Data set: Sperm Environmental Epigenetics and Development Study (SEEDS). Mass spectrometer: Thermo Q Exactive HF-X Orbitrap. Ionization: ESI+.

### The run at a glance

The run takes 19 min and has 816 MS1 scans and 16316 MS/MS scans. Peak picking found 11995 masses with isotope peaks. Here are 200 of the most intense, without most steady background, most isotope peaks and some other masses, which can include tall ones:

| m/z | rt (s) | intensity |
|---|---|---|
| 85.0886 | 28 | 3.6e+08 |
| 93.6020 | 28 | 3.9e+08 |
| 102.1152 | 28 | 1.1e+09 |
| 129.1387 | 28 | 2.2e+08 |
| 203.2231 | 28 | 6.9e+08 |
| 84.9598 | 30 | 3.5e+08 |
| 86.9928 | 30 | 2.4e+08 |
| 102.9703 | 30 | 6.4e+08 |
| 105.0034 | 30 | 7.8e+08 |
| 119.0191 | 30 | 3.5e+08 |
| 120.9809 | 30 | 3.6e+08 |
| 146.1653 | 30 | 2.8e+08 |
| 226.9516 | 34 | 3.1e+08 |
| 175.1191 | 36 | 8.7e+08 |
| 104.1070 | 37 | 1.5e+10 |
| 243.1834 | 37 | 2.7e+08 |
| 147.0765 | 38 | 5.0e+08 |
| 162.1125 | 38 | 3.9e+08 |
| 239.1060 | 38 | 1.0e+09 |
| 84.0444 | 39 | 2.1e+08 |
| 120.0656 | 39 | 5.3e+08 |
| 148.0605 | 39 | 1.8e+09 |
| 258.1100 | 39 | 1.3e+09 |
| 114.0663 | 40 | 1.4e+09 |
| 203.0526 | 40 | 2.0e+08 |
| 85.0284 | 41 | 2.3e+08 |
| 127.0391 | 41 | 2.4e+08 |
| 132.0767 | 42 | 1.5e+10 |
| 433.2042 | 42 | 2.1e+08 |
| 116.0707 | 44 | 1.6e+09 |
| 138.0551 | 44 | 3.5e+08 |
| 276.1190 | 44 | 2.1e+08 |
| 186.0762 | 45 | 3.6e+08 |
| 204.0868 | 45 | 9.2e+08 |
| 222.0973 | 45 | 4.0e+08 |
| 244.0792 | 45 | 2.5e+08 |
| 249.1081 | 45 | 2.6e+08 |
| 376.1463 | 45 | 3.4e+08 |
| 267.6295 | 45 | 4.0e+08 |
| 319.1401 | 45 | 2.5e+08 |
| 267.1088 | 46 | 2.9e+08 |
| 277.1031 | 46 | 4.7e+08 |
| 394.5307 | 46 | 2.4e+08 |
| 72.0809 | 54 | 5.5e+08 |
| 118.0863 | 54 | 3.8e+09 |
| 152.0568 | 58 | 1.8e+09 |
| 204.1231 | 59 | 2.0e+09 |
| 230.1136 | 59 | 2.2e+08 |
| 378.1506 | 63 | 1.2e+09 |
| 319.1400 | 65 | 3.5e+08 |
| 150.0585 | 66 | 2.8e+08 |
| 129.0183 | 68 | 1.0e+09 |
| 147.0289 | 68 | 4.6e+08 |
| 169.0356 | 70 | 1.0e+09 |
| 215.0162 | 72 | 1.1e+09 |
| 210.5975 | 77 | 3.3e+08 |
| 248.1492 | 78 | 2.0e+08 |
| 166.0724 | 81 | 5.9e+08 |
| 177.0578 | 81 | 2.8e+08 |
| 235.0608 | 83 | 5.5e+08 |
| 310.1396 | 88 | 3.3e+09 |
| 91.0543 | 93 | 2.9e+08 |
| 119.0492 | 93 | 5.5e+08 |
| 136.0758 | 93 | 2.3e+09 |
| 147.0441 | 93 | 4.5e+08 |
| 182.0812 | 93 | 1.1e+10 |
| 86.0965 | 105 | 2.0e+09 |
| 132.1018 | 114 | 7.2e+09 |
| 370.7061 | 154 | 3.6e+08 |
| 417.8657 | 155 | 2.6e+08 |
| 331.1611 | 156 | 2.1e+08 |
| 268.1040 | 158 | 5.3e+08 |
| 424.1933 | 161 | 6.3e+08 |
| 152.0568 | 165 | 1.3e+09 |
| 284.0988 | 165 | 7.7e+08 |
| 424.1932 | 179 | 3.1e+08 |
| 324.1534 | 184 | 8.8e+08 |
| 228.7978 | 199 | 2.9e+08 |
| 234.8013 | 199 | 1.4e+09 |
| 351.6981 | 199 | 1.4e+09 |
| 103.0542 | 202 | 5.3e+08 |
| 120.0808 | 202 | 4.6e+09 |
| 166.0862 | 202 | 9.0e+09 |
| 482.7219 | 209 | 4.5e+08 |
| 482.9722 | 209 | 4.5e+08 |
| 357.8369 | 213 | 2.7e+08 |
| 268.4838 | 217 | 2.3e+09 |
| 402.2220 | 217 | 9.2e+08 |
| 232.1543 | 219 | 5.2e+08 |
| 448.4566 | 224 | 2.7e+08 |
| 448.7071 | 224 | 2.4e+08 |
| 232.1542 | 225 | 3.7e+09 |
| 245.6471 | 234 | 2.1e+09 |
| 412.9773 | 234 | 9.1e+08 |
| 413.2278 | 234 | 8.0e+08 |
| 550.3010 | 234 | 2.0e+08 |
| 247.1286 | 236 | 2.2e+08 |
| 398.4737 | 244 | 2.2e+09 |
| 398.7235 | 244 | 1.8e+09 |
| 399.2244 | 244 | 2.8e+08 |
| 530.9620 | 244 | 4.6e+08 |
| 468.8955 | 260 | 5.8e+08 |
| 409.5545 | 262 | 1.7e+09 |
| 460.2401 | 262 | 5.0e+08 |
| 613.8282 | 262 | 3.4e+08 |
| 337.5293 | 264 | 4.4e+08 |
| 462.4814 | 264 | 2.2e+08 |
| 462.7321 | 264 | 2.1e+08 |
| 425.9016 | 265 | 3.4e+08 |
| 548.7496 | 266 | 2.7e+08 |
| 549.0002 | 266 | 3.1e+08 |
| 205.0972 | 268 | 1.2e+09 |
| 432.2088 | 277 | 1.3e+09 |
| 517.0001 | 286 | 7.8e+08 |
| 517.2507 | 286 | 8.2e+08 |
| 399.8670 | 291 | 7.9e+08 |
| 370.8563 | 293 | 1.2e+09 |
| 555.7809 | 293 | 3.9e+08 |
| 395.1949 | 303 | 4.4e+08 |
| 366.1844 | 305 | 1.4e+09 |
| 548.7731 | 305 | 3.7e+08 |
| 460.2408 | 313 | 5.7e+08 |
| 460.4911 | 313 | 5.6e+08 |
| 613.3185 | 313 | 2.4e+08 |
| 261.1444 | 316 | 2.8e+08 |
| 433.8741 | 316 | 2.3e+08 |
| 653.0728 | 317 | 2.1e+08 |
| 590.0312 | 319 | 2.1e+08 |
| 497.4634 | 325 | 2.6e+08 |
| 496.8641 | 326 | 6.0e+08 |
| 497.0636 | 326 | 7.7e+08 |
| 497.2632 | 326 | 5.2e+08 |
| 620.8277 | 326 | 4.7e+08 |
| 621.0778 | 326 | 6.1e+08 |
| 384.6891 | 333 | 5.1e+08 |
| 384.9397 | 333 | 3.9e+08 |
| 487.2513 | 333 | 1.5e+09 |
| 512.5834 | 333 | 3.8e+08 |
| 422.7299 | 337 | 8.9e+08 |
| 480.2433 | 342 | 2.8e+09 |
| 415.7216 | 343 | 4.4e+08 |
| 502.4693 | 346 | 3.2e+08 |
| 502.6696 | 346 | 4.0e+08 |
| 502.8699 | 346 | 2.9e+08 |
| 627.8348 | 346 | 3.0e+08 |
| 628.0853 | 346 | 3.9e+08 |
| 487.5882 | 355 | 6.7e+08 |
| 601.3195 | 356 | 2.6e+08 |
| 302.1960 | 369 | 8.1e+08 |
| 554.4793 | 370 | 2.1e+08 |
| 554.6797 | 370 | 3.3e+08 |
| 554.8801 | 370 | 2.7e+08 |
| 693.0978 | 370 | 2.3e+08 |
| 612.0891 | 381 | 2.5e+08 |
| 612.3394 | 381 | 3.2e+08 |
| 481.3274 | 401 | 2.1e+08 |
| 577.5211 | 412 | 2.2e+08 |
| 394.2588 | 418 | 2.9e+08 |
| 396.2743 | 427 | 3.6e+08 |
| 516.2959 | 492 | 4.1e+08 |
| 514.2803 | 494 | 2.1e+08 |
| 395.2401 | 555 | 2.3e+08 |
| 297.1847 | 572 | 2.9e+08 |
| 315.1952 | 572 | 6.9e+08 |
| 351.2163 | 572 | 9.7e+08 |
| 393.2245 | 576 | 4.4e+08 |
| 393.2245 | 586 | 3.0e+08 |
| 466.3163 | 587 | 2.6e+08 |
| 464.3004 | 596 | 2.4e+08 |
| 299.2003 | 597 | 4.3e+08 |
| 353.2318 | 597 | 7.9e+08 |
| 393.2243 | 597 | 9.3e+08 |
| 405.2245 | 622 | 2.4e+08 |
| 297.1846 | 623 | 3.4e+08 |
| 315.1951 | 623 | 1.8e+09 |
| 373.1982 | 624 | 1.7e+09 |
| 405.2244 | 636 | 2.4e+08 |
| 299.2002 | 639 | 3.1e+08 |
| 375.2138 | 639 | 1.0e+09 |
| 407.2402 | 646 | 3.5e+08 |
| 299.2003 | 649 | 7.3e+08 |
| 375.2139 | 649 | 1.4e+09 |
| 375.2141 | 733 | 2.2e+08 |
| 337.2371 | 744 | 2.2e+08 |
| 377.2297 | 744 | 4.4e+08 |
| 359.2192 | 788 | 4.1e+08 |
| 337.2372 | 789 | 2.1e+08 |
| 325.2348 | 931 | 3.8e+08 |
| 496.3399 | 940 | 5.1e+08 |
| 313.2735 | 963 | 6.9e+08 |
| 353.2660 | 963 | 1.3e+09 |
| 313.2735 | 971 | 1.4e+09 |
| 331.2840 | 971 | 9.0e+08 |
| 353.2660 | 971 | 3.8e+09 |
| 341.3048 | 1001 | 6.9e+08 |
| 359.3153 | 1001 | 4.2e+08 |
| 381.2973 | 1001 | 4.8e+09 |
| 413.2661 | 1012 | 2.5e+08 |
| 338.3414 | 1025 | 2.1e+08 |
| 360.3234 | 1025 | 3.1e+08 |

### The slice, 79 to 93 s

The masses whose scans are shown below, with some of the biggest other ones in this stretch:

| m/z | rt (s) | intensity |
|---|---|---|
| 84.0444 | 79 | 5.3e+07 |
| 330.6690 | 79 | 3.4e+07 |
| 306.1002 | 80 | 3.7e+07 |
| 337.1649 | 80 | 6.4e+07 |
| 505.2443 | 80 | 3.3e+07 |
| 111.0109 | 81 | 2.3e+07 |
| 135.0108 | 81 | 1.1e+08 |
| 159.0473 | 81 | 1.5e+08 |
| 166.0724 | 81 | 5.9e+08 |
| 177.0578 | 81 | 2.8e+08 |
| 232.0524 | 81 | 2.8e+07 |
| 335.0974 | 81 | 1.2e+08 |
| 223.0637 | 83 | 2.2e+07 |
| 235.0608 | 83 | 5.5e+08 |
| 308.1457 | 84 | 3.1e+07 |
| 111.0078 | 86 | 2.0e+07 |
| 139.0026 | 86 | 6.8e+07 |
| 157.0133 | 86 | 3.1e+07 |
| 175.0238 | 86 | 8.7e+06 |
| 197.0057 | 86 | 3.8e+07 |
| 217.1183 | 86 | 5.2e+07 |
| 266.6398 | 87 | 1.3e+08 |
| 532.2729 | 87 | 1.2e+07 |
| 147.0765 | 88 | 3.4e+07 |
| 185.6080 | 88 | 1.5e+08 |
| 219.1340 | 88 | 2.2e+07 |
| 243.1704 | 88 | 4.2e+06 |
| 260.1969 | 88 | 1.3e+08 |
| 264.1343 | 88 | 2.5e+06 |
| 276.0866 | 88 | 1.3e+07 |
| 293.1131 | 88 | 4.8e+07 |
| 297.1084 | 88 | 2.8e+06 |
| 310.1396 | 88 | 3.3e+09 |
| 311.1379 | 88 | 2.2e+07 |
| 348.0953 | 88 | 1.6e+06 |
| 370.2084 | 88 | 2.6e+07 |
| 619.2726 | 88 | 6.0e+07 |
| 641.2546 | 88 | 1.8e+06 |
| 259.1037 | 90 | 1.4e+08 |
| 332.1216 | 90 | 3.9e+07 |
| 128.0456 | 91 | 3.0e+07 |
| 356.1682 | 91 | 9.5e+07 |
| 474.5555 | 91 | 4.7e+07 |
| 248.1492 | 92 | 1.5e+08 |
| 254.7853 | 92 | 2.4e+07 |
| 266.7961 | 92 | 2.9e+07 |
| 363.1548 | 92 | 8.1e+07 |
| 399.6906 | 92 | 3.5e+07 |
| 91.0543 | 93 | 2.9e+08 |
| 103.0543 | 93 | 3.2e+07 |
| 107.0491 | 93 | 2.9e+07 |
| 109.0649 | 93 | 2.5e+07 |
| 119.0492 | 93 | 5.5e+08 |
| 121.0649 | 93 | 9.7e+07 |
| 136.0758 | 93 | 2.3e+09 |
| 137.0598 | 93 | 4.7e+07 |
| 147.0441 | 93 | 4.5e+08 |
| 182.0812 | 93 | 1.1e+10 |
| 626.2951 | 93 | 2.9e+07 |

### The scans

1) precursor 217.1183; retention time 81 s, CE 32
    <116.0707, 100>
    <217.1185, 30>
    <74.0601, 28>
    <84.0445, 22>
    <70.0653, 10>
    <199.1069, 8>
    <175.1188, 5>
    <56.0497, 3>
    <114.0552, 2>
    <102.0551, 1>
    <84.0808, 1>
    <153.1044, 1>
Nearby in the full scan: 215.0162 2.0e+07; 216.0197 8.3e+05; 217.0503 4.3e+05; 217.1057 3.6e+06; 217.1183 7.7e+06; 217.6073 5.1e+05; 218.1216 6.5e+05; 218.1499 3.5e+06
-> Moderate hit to H-thr-pro-oh, OC(C)C(N)C(=O)N1CCCC1C(=O)O; C9H16N2O4 as [M+H]+. The formula is firmer than the structure.
Assigned peaks:
  217.1185 precursor
  199.1069 C9H15N2O3+ loss of H2O
  116.0707 C5H10NO2+
  114.0552 C5H8NO2+
  102.0551 C4H8NO2+
  84.0808 C5H10N+
  84.0445 C4H6NO+
  74.0601 C3H8NO+
  70.0653 C4H8N+
  56.0497 C3H6N+

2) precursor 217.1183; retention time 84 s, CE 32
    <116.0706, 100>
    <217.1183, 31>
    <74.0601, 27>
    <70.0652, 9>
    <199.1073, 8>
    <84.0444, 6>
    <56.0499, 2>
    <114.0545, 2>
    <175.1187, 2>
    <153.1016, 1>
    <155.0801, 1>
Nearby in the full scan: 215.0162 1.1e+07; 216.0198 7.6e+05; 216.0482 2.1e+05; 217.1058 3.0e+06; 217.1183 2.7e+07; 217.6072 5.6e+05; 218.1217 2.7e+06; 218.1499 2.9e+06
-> [M+H]+ of H-thr-pro-oh (C9H16N2O4); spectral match. CC(O)C(N)C(=O)N1CCCC1C(=O)O Regioisomers cannot be ruled out by MS2. Belongs to Organic acids and derivatives / Carboxylic acids and derivatives.
Assigned peaks:
  217.1183 precursor
  199.1073 C9H15N2O3+ loss of H2O
  153.1016 C8H13N2O+ loss of CH2O2 + H2O
  116.0706 C5H10NO2+
  114.0545 C5H8NO2+
  84.0444 C4H6NO+
  74.0601 C3H8NO+
  70.0652 C4H8N+ pyrrolinium (proline/pyrrolidine immonium)
  56.0499 C3H6N+

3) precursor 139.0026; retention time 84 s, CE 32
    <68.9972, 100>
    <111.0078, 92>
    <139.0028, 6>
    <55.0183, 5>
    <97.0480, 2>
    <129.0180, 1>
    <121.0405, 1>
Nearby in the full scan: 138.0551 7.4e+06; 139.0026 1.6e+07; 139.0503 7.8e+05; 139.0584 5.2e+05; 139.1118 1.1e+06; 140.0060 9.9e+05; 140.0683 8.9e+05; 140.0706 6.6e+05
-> The ion is C6H3O4+.
Assigned peaks:
  139.0028 precursor
  111.0078 C5H3O3+ loss of CO
  68.9972 C3HO2+ loss of C3H2O2
  55.0183 C3H3O+ loss of C3O3
Candidates for C6H4O5 [M+H-H2O]+, with the chance of each:
  2-hydroxy-6-oxopyran-4-carboxylic acid, O=C(O)c1cc(O)oc(=O)c1, p=0.05
  4-hydroxy-6-oxopyran-3-carboxylic acid, O=C(O)c1coc(=O)cc1O, p=0.05
  4-hydroxy-6-oxopyran-2-carboxylic acid, O=C(O)c1cc(O)cc(=O)o1, p=0.04
  none of these, p=0.86

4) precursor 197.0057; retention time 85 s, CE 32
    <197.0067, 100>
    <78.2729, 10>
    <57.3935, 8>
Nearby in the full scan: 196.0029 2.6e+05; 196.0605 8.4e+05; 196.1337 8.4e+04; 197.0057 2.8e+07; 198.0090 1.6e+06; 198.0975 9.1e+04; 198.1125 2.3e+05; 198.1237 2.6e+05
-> The ion is C6H6NaO6+. This ion alone may not settle the call.

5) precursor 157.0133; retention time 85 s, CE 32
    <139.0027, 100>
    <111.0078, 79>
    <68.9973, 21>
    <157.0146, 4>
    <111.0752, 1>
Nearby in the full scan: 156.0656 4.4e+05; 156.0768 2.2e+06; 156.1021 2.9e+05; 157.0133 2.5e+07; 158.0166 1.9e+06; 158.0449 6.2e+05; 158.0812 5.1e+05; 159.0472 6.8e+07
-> Likely formula C6H4O5 ([M+H]+, ion C6H5O5+).
Assigned peaks:
  157.0146 precursor
  111.0078 C5H3O3+ loss of CH2O2
  68.9973 C3HO2+ loss of C3H4O3
Candidates, with the chance of each:
  2-hydroxy-6-oxopyran-4-carboxylic acid, O=C(O)c1cc(O)oc(=O)c1 as [M+H]+, p=0.10
  Citric acid, O=C(O)CC(O)(CC(=O)O)C(=O)O as [M+H-2H2O]+, p=0.08
  4-hydroxy-6-oxopyran-3-carboxylic acid, O=C(O)c1coc(=O)cc1O as [M+H]+, p=0.07
  none of these, p=0.75

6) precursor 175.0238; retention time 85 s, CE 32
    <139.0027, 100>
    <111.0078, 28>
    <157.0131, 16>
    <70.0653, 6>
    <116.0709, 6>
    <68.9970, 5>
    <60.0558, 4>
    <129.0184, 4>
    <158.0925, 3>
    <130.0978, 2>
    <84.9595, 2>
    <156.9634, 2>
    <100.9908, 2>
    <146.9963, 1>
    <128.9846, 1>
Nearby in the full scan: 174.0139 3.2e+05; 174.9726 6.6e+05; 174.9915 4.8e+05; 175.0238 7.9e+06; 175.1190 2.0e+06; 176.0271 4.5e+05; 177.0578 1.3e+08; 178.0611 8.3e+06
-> Likely formula C6H6O6 ([M+H]+, ion C6H7O6+). Likely class: Carboxylic acids and derivatives.
Assigned peaks:
  157.0131 C6H5O5+ loss of H2O
  111.0078 C5H3O3+ loss of CH2O2 + H2O
  68.9970 C3HO2+
Candidates, with the chance of each:
  Aconitic acid, O=C(O)C=C(CC(=O)O)C(=O)O as [M+H]+, p=0.44
  3,4-dihydroxyhexa-2,4-dienedioic acid, O=C(O)C=C(O)C(O)=CC(=O)O as [M+H]+, p=0.18
  Citric acid, O=C(O)CC(O)(CC(=O)O)C(=O)O as [M+H-H2O]+, p=0.15
  4,5,6-trihydroxycyclohexane-1,2,3-trione, O=C1C(=O)C(O)C(O)C(O)C1=O as [M+H]+, p=0.04
  none of these, p=0.19

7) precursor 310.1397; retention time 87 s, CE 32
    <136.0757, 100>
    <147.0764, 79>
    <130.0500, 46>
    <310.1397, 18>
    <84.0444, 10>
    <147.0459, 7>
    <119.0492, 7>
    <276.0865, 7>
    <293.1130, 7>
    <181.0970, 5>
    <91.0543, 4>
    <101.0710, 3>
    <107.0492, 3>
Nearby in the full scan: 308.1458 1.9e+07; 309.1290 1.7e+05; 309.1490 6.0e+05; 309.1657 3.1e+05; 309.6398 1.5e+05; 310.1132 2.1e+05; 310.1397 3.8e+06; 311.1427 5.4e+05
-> The ion is C14H20N3O5+.
Assigned peaks:
  310.1397 precursor
  293.1130 C14H17N2O5+ loss of NH3
  181.0970 C9H13N2O2+
  147.0764 C5H11N2O3+
  136.0757 C8H10NO+
  130.0500 C5H8NO3+
  119.0492 C8H7O+
  84.0444 C4H6NO+

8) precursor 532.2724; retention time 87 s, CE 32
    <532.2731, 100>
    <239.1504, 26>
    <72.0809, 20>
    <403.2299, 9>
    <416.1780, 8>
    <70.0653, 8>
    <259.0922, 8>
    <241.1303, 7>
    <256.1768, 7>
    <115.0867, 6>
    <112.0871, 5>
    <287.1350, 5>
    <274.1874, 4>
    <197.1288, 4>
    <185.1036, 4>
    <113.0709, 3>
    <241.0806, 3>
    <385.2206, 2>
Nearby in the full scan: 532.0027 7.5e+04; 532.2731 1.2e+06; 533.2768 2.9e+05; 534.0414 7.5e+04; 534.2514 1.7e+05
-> Likely formula C21H37N7O9 ([M+H]+, ion C21H38N7O9+). Likely class: Polypeptides.
Assigned peaks:
  532.2731 precursor
  416.1780 C16H26N5O8+
  403.2299 C16H31N6O6+
  385.2206 C16H29N6O5+
  274.1874 C11H24N5O3+
  259.0922 C10H15N2O6+
  256.1768 C11H22N5O2+
  241.1303 C10H17N4O3+
  241.0806 C8H11N5O4+•
  239.1504 C11H19N4O2+
  197.1288 C10H17N2O2+
  185.1036 C7H13N4O2+
  115.0867 C5H11N2O+
  113.0709 C5H9N2O+
  112.0871 C5H10N3+
  72.0809 C4H10N+
  70.0653 C4H8N+
Candidates for C21H37N7O9 [M+H]+, with the chance of each:
  CC(C)C(N)C(=O)NC(CCCNC(=N)N)C(=O)NC(CCC(=O)O)C(=O)NC(CCC(=O)O)C(=O)O (in silico), p=0.13
  none of these, p=0.87

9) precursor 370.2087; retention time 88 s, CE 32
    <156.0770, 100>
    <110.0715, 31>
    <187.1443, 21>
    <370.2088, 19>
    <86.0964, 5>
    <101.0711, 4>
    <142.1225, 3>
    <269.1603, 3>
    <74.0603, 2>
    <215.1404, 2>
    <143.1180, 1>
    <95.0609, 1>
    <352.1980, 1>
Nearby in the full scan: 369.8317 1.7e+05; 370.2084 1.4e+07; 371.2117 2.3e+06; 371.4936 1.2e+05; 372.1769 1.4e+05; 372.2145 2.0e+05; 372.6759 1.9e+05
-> [M+H]+ of C16H27N5O5; a weak lead is CC(C)CC(N)C(=O)NC(C(=O)NC(Cc1cnc[nH]1)C(=O)O)C(C)O or something close to it. Likely class: Polypeptides.
Assigned peaks:
  370.2088 precursor
  187.1443 C9H19N2O2+
  156.0770 C6H10N3O2+
  110.0715 C5H8N3+
  101.0711 C4H9N2O+
  86.0964 C5H12N+

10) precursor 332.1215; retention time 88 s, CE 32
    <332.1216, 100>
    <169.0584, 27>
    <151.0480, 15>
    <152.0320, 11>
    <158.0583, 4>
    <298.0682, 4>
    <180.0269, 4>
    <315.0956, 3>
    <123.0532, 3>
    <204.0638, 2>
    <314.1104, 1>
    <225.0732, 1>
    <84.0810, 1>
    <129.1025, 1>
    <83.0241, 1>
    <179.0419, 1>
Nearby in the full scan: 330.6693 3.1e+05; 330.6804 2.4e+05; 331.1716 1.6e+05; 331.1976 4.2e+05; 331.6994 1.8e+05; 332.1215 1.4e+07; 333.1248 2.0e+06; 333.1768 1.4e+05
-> Comes out with scan 7, and together they fit one molecule, C14H19N3O5, as [M+H]+ there and [M+Na]+ here. [M+Na]+ of C14H19N3O5; probably tyrosylglutamine, NC(=O)CCC(NC(=O)C(N)Cc1ccc(O)cc1)C(=O)O or a near isomer. Likely class: Carboxylic acids and derivatives.
Assigned peaks:
  332.1216 precursor
  315.0956 C14H16N2NaO5+ loss of NH3
  204.0638 C9H11NNaO3+
  180.0269 C6H7NNaO4+
  169.0584 C5H10N2NaO3+
  158.0583 C8H9NNaO+
  152.0320 C5H7NNaO3+
  151.0480 C5H8N2NaO2+
  123.0532 C4H8N2NaO+

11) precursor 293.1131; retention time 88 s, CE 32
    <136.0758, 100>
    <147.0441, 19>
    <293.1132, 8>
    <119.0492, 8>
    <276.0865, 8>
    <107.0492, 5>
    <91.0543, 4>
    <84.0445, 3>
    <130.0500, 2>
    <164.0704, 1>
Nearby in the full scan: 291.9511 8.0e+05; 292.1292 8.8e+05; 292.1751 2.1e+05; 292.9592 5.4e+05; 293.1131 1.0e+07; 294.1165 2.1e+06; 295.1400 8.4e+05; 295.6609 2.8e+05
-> Elutes with scan 7, and together they fit one molecule, C14H19N3O5, as [M+H]+ there and [M+H-NH3]+ here. That would make the ion C14H17N2O5+.
Assigned peaks:
  293.1132 precursor
  276.0865 C14H14NO5+ loss of NH3
  147.0441 C9H7O2+
  136.0758 C8H10NO+
  130.0500 C5H8NO3+
  119.0492 C8H7O+
  91.0543 C7H7+
  84.0445 C4H6NO+

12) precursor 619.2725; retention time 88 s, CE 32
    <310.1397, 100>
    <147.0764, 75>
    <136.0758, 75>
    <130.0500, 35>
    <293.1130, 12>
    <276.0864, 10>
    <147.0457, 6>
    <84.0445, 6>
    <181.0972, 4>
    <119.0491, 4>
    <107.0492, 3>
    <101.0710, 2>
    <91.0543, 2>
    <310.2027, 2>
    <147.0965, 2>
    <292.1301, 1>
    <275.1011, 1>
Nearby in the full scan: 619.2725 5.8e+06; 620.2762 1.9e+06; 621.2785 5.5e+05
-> Appears at about the same time as scan 10, and the two masses fit one molecule, C14H19N3O5, as [M+Na]+ there and [2M+H]+ here. So this ion is probably C28H39N6O10+.
Assigned peaks:
  310.1397 C14H20N3O5+
  293.1130 C14H17N2O5+
  276.0864 C14H14NO5+
  181.0972 C9H13N2O2+
  147.0764 C5H11N2O3+
  136.0758 C8H10NO+
  130.0500 C5H8NO3+
  84.0445 C4H6NO+

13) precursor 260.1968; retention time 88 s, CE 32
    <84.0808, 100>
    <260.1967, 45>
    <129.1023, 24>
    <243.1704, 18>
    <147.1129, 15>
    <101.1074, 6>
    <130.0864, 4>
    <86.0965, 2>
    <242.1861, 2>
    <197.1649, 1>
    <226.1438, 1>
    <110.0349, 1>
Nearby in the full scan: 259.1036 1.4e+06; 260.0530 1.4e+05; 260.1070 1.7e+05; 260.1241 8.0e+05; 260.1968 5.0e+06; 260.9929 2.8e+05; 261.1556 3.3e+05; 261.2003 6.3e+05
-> Putatively H-Lys-Leu-OH (C12H25N3O3, [M+H]+): CC(C)CC(NC(=O)C(N)CCCCN)C(=O)O Isomers are not excluded.
Assigned peaks:
  260.1967 precursor
  243.1704 C12H23N2O3+ loss of NH3
  242.1861 C12H24N3O2+ loss of H2O
  197.1649 C11H21N2O+ loss of CH5NO2
  147.1129 C6H15N2O2+
  130.0864 C6H12NO2+
  129.1023 C6H13N2O+
  101.1074 C5H13N2+
  86.0965 C5H12N+
  84.0808 C5H10N+

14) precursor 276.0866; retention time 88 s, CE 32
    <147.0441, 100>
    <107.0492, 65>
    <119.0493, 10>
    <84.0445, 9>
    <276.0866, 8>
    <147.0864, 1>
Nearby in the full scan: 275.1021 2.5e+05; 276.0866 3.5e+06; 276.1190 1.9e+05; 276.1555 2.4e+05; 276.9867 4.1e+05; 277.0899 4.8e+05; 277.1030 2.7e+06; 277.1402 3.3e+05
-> The ion is C14H14NO5+.
Assigned peaks:
  276.0866 precursor
  147.0441 C9H7O2+
  119.0493 C8H7O+
  107.0492 C7H7O+
  84.0445 C4H6NO+
Candidates for C14H15NO6 [M+H-H2O]+, with the chance of each:
  O=C(O)CCC(NC(=O)C=Cc1ccc(O)cc1)C(=O)O, p=0.11
  O=C(O)C1CCC(=O)N1C(Cc1ccc(O)cc1)C(=O)O (in silico), p=0.03
  none of these, p=0.86

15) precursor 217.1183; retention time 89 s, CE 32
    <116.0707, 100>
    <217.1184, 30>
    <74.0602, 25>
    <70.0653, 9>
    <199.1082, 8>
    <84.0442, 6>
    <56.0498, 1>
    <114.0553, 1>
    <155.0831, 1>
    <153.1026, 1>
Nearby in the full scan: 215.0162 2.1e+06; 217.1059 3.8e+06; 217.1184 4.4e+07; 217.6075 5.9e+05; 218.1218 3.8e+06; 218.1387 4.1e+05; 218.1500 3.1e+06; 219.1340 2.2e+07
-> [M+H]+ of H-thr-pro-oh (C9H16N2O4); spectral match. CC(O)C(N)C(=O)N1CCCC1C(=O)O. (Organic acids and derivatives > Carboxylic acids and derivatives).
Assigned peaks:
  217.1184 precursor
  199.1082 C9H15N2O3+ loss of H2O
  153.1026 C8H13N2O+ loss of CH2O2 + H2O
  116.0707 C5H10NO2+
  114.0553 C5H8NO2+
  84.0442 C4H6NO+
  74.0602 C3H8NO+
  70.0653 C4H8N+ pyrrolinium (proline/pyrrolidine immonium)
  56.0498 C3H6N+

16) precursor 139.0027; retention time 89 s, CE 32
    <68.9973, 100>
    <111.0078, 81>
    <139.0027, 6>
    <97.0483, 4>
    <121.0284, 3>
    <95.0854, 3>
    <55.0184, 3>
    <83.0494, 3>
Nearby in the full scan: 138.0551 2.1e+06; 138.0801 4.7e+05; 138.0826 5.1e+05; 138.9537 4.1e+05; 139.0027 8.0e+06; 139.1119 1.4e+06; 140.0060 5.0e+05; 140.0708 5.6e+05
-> Comes out with scan 5, and the two masses fit one molecule, C6H4O5, as [M+H]+ there and [M+H-H2O]+ here. The ion is then C6H3O4+.
Assigned peaks:
  139.0027 precursor
  111.0078 C5H3O3+ loss of CO
  68.9973 C3HO2+ loss of C3H2O2
Candidates for C6H4O5 [M+H-H2O]+, with the chance of each:
  2-hydroxy-6-oxopyran-4-carboxylic acid, O=C(O)c1cc(O)oc(=O)c1, p=0.05
  4-hydroxy-6-oxopyran-3-carboxylic acid, O=C(O)c1coc(=O)cc1O, p=0.05
  4-hydroxy-6-oxopyran-2-carboxylic acid, O=C(O)c1cc(O)cc(=O)o1, p=0.04
  none of these, p=0.86

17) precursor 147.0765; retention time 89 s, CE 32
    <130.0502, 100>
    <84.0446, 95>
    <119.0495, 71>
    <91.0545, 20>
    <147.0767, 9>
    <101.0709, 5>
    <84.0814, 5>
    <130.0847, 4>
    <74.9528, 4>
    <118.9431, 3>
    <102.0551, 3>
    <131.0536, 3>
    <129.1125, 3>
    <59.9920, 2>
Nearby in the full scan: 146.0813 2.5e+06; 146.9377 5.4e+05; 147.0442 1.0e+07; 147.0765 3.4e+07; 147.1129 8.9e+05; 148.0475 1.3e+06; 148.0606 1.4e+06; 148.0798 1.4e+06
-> Appears at about the same time as scan 7, whose fragments include this mass, so it may be a piece broken off in the ion source. Going by this scan only: [M+H]+ of C5H10N2O3: Glutamine, NC(=O)CCC(N)C(=O)O. Likely class: Carboxylic acids and derivatives.
Assigned peaks:
  147.0767 precursor
  130.0502 C5H8NO3+ loss of NH3
  101.0709 C4H9N2O+ loss of CH2O2
  84.0446 C4H6NO+ loss of CH5NO2
Candidates for C5H10N2O3 [M+H]+, with the chance of each:
  Glutamine, NC(=O)CCC(N)C(=O)O, p=0.94
  none of these, p=0.06

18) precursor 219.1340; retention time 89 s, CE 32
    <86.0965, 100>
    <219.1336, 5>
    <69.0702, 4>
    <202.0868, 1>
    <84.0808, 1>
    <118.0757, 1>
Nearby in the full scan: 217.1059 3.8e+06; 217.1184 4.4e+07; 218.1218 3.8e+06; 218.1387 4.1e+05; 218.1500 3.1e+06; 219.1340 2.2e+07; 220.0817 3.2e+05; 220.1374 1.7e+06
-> The ion is C9H19N2O4+. Likely class: Carboxylic acids and derivatives.
Assigned peaks:
  219.1336 precursor
  86.0965 C5H12N+

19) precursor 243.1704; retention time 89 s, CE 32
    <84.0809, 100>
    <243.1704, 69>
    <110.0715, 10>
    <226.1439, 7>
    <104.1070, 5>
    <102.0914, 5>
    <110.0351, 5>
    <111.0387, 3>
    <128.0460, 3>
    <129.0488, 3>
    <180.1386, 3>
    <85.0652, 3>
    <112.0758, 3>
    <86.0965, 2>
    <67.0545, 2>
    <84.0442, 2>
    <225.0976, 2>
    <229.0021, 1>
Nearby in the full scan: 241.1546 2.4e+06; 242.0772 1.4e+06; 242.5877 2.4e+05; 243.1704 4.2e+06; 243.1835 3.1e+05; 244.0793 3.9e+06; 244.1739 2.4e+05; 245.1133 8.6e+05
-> Appears at about the same time as scan 13, and the two masses fit one molecule, C12H25N3O3, as [M+H]+ there and [M+H-NH3]+ here. The ion is then C12H23N2O3+.
Assigned peaks:
  243.1704 precursor
  226.1439 C12H20NO3+ loss of NH3
  104.1070 C5H14NO+
  102.0914 C5H12NO+
  84.0809 C5H10N+

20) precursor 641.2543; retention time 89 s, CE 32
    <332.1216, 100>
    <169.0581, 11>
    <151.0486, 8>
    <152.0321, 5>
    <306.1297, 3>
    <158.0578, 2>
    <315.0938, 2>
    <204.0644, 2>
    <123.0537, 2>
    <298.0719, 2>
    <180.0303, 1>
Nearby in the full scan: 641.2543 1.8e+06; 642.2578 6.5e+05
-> Elutes with scan 10, and the two masses fit one molecule, C14H19N3O5, as [M+Na]+ there and [2M+Na]+ here. [2M+Na]+ of C14H19N3O5; a weak lead is tyrosylglutamine, NC(=O)CCC(NC(=O)C(N)Cc1ccc(O)cc1)C(=O)O or something close to it. Likely class: Carboxylic acids and derivatives. This ion alone may not settle the call.
Assigned peaks:
  169.0581 C5H10N2NaO3+
  152.0321 C5H7NNaO3+
  151.0486 C5H8N2NaO2+

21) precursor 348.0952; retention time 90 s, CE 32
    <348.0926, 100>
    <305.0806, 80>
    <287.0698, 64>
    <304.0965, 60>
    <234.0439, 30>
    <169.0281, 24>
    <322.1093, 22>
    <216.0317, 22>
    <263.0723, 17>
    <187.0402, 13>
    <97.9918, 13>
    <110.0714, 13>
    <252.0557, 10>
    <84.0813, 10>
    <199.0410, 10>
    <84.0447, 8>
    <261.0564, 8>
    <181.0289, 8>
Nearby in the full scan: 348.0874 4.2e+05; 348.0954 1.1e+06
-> Comes out with scan 10, and together they fit one molecule, C14H19N3O5, as [M+Na]+ there and [M+K]+ here. Going by this scan only: By mass alone: 110.0714 C5H8N3+, 84.0813 C5H10N+, 84.0447 C4H6NO+. Commonly read as 110.0714 (histidine immonium), though other structures fit.

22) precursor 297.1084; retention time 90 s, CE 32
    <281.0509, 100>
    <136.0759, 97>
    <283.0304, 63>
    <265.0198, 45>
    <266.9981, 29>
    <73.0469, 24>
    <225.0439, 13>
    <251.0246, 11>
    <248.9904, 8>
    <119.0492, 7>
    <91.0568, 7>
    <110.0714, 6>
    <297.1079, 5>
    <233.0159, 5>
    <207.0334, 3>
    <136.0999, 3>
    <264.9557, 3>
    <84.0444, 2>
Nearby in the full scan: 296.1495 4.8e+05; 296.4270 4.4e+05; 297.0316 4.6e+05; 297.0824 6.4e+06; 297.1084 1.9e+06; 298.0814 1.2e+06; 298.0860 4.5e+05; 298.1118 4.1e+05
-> Reads as siloxane background ion. The spectrum may be mixed.

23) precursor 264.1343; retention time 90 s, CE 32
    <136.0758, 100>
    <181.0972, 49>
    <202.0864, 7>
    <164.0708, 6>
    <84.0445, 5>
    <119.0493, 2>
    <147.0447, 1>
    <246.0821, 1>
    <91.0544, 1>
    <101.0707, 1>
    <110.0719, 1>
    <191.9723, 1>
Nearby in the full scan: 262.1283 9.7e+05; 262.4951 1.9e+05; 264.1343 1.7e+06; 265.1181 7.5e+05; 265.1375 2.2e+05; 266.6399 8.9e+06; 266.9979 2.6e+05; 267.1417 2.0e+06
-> Likely formula C13H17N3O3 ([M+H]+, ion C13H18N3O3+). Likely class: Carboxylic acids and derivatives.
Assigned peaks:
  202.0864 C12H12NO2+ loss of CH6N2O
  181.0972 C9H13N2O2+ loss of C4H5NO
  164.0708 C9H10NO2+
  136.0758 C8H10NO+
  84.0445 C4H6NO+
Candidates for C13H17N3O3 [M+H]+, with the chance of each:
  NC(Cc1ccc(O)cc1)C(=O)NC1CCC(=O)N1 (in silico), p=0.10
  none of these, p=0.90

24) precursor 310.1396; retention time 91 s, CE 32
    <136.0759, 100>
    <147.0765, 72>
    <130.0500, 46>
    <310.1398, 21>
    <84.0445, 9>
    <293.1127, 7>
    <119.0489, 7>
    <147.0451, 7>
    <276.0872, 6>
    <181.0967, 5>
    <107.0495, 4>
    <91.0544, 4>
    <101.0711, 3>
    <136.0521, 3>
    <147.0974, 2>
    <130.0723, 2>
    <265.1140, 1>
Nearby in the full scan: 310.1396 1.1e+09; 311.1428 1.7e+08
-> Elutes with scan 10, and the two masses fit one molecule, C14H19N3O5, as [M+Na]+ there and [M+H]+ here. So this ion is probably C14H20N3O5+.
Assigned peaks:
  310.1398 precursor
  293.1127 C14H17N2O5+ loss of NH3
  181.0967 C9H13N2O2+
  147.0765 C5H11N2O3+
  147.0451 C9H7O2+
  136.0759 C8H10NO+
  130.0500 C5H8NO3+
  119.0489 C8H7O+
  107.0495 C7H7O+
  84.0445 C4H6NO+

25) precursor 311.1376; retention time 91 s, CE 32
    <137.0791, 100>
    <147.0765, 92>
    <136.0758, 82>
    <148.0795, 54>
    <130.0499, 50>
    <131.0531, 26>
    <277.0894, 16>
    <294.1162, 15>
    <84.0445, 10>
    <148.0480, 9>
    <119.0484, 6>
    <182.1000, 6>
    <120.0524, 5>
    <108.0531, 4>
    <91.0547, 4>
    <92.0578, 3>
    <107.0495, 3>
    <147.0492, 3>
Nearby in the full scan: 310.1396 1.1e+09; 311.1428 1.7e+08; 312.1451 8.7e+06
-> By mass alone: 147.0765 C5H11N2O3+, 136.0758 C8H10NO+, 130.0499 C5H8NO3+, 84.0445 C4H6NO+. Commonly read as 136.0758 (tyrosine immonium), though other structures fit. The spectrum may be mixed.

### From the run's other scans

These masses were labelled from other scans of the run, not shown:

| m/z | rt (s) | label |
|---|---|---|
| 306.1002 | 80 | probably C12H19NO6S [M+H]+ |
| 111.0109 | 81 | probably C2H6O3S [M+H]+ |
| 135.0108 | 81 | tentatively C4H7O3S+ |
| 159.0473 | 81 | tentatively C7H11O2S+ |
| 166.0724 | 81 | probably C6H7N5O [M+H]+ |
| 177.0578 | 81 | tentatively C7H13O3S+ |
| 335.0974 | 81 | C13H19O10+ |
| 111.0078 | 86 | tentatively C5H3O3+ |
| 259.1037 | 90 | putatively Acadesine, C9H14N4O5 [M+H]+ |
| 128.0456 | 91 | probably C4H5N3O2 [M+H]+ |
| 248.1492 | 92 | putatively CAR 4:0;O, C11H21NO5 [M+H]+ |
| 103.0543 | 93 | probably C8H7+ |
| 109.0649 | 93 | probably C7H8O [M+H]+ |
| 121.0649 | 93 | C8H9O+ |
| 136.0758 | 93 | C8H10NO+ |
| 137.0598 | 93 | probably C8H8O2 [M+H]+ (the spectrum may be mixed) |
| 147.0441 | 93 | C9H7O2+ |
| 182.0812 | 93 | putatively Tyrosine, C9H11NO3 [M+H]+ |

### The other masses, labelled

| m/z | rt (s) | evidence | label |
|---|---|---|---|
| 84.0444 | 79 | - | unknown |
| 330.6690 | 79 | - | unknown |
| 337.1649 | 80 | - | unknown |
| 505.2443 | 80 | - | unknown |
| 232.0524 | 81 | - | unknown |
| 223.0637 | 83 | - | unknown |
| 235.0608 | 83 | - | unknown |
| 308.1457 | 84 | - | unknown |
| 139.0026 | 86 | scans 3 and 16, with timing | probably [M+H-2H2O]+ of the molecule that gives 175.0238 (C6H6O6) |
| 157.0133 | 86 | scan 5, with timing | probably [M+H-H2O]+ of the molecule that gives 175.0238 (C6H6O6) |
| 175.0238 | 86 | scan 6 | probably C6H6O6 [M+H]+ |
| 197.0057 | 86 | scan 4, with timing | probably [M+Na]+ of the molecule that gives 175.0238 (C6H6O6) |
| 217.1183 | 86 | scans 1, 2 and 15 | putatively H-thr-pro-oh, C9H16N2O4 [M+H]+ |
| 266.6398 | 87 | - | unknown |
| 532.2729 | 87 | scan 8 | probably C21H37N7O9 [M+H]+ |
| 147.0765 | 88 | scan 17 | Glutamine, C5H10N2O3 [M+H]+ |
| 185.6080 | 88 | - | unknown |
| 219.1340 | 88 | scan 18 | C9H19N2O4+ |
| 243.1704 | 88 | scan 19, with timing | probably [M+H-NH3]+ of the molecule that gives 260.1969 (putatively H-Lys-Leu-OH or an isomer) |
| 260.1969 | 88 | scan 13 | putatively H-Lys-Leu-OH or an isomer, C12H25N3O3 [M+H]+ |
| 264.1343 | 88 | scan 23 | probably C13H17N3O3 [M+H]+ |
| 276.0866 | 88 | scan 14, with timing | probably [M+H-NH3]+ of the molecule that gives 293.1131 (C14H16N2O5) |
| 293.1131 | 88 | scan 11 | C14H17N2O5+, which with 276.0866 fits [M+H]+ of C14H16N2O5 |
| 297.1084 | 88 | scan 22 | probably a siloxane background ion |
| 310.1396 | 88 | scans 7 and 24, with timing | probably [M+H]+ of the molecule that gives 332.1216 (likely tyrosylglutamine or an isomer) |
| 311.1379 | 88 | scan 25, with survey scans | probably an isotope peak of 310.1396 |
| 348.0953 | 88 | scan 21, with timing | probably [M+K]+ of the molecule that gives 332.1216 (likely tyrosylglutamine or an isomer) |
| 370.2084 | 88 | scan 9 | tentatively CC(C)CC(N)C(=O)NC(C(=O)NC(Cc1cnc[nH]1)C(=O)O)C(C)O or an isomer, C16H27N5O5 [M+H]+ |
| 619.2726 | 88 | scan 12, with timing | probably [2M+H]+ of the molecule that gives 332.1216 (likely tyrosylglutamine or an isomer) |
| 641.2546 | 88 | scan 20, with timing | probably [2M+Na]+ of the molecule that gives 332.1216 (likely tyrosylglutamine or an isomer) |
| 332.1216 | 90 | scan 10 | likely tyrosylglutamine or an isomer, C14H19N3O5 [M+Na]+ |
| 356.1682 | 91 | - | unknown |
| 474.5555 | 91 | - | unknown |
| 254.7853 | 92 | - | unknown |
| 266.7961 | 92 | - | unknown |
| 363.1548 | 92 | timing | probably [2M+H]+ of the molecule that gives 182.0812 (putatively Tyrosine) |
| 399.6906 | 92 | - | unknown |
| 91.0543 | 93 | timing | probably [M+H-H2O]+ of the molecule that gives 109.0649 (C7H8O) |
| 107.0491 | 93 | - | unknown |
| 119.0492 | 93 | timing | probably [M+H-H2O]+ of the molecule that gives 137.0598 (C8H8O2) |
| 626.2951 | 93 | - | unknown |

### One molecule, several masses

- At 86 s, 4 masses probably come from one molecule, C6H6O6: 175.0238 [M+H]+, 197.0057 [M+Na]+, 157.0133 [M+H-H2O]+ and 139.0026 [M+H-2H2O]+.
- At 88 s, 2 masses probably come from one molecule, putatively H-Lys-Leu-OH or an isomer (C12H25N3O3): 260.1969 [M+H]+ and 243.1704 [M+H-NH3]+.
- At 88 s, 2 masses probably come from one molecule, C14H16N2O5: 293.1131 [M+H]+ and 276.0866 [M+H-NH3]+.
- At 90 s, 5 masses probably come from one molecule, likely tyrosylglutamine or an isomer (C14H19N3O5): 332.1216 [M+Na]+, 310.1396 [M+H]+, 348.0953 [M+K]+, 619.2726 [2M+H]+ and 641.2546 [2M+Na]+.
- At 93 s, 2 masses probably come from one molecule, putatively Tyrosine (C9H11NO3): 182.0812 [M+H]+ and 363.1548 [2M+H]+.
- At 93 s, 2 masses probably come from one molecule, C8H8O2: 137.0598 [M+H]+ and 119.0492 [M+H-H2O]+.
- At 93 s, 2 masses probably come from one molecule, C7H8O: 109.0649 [M+H]+ and 91.0543 [M+H-H2O]+.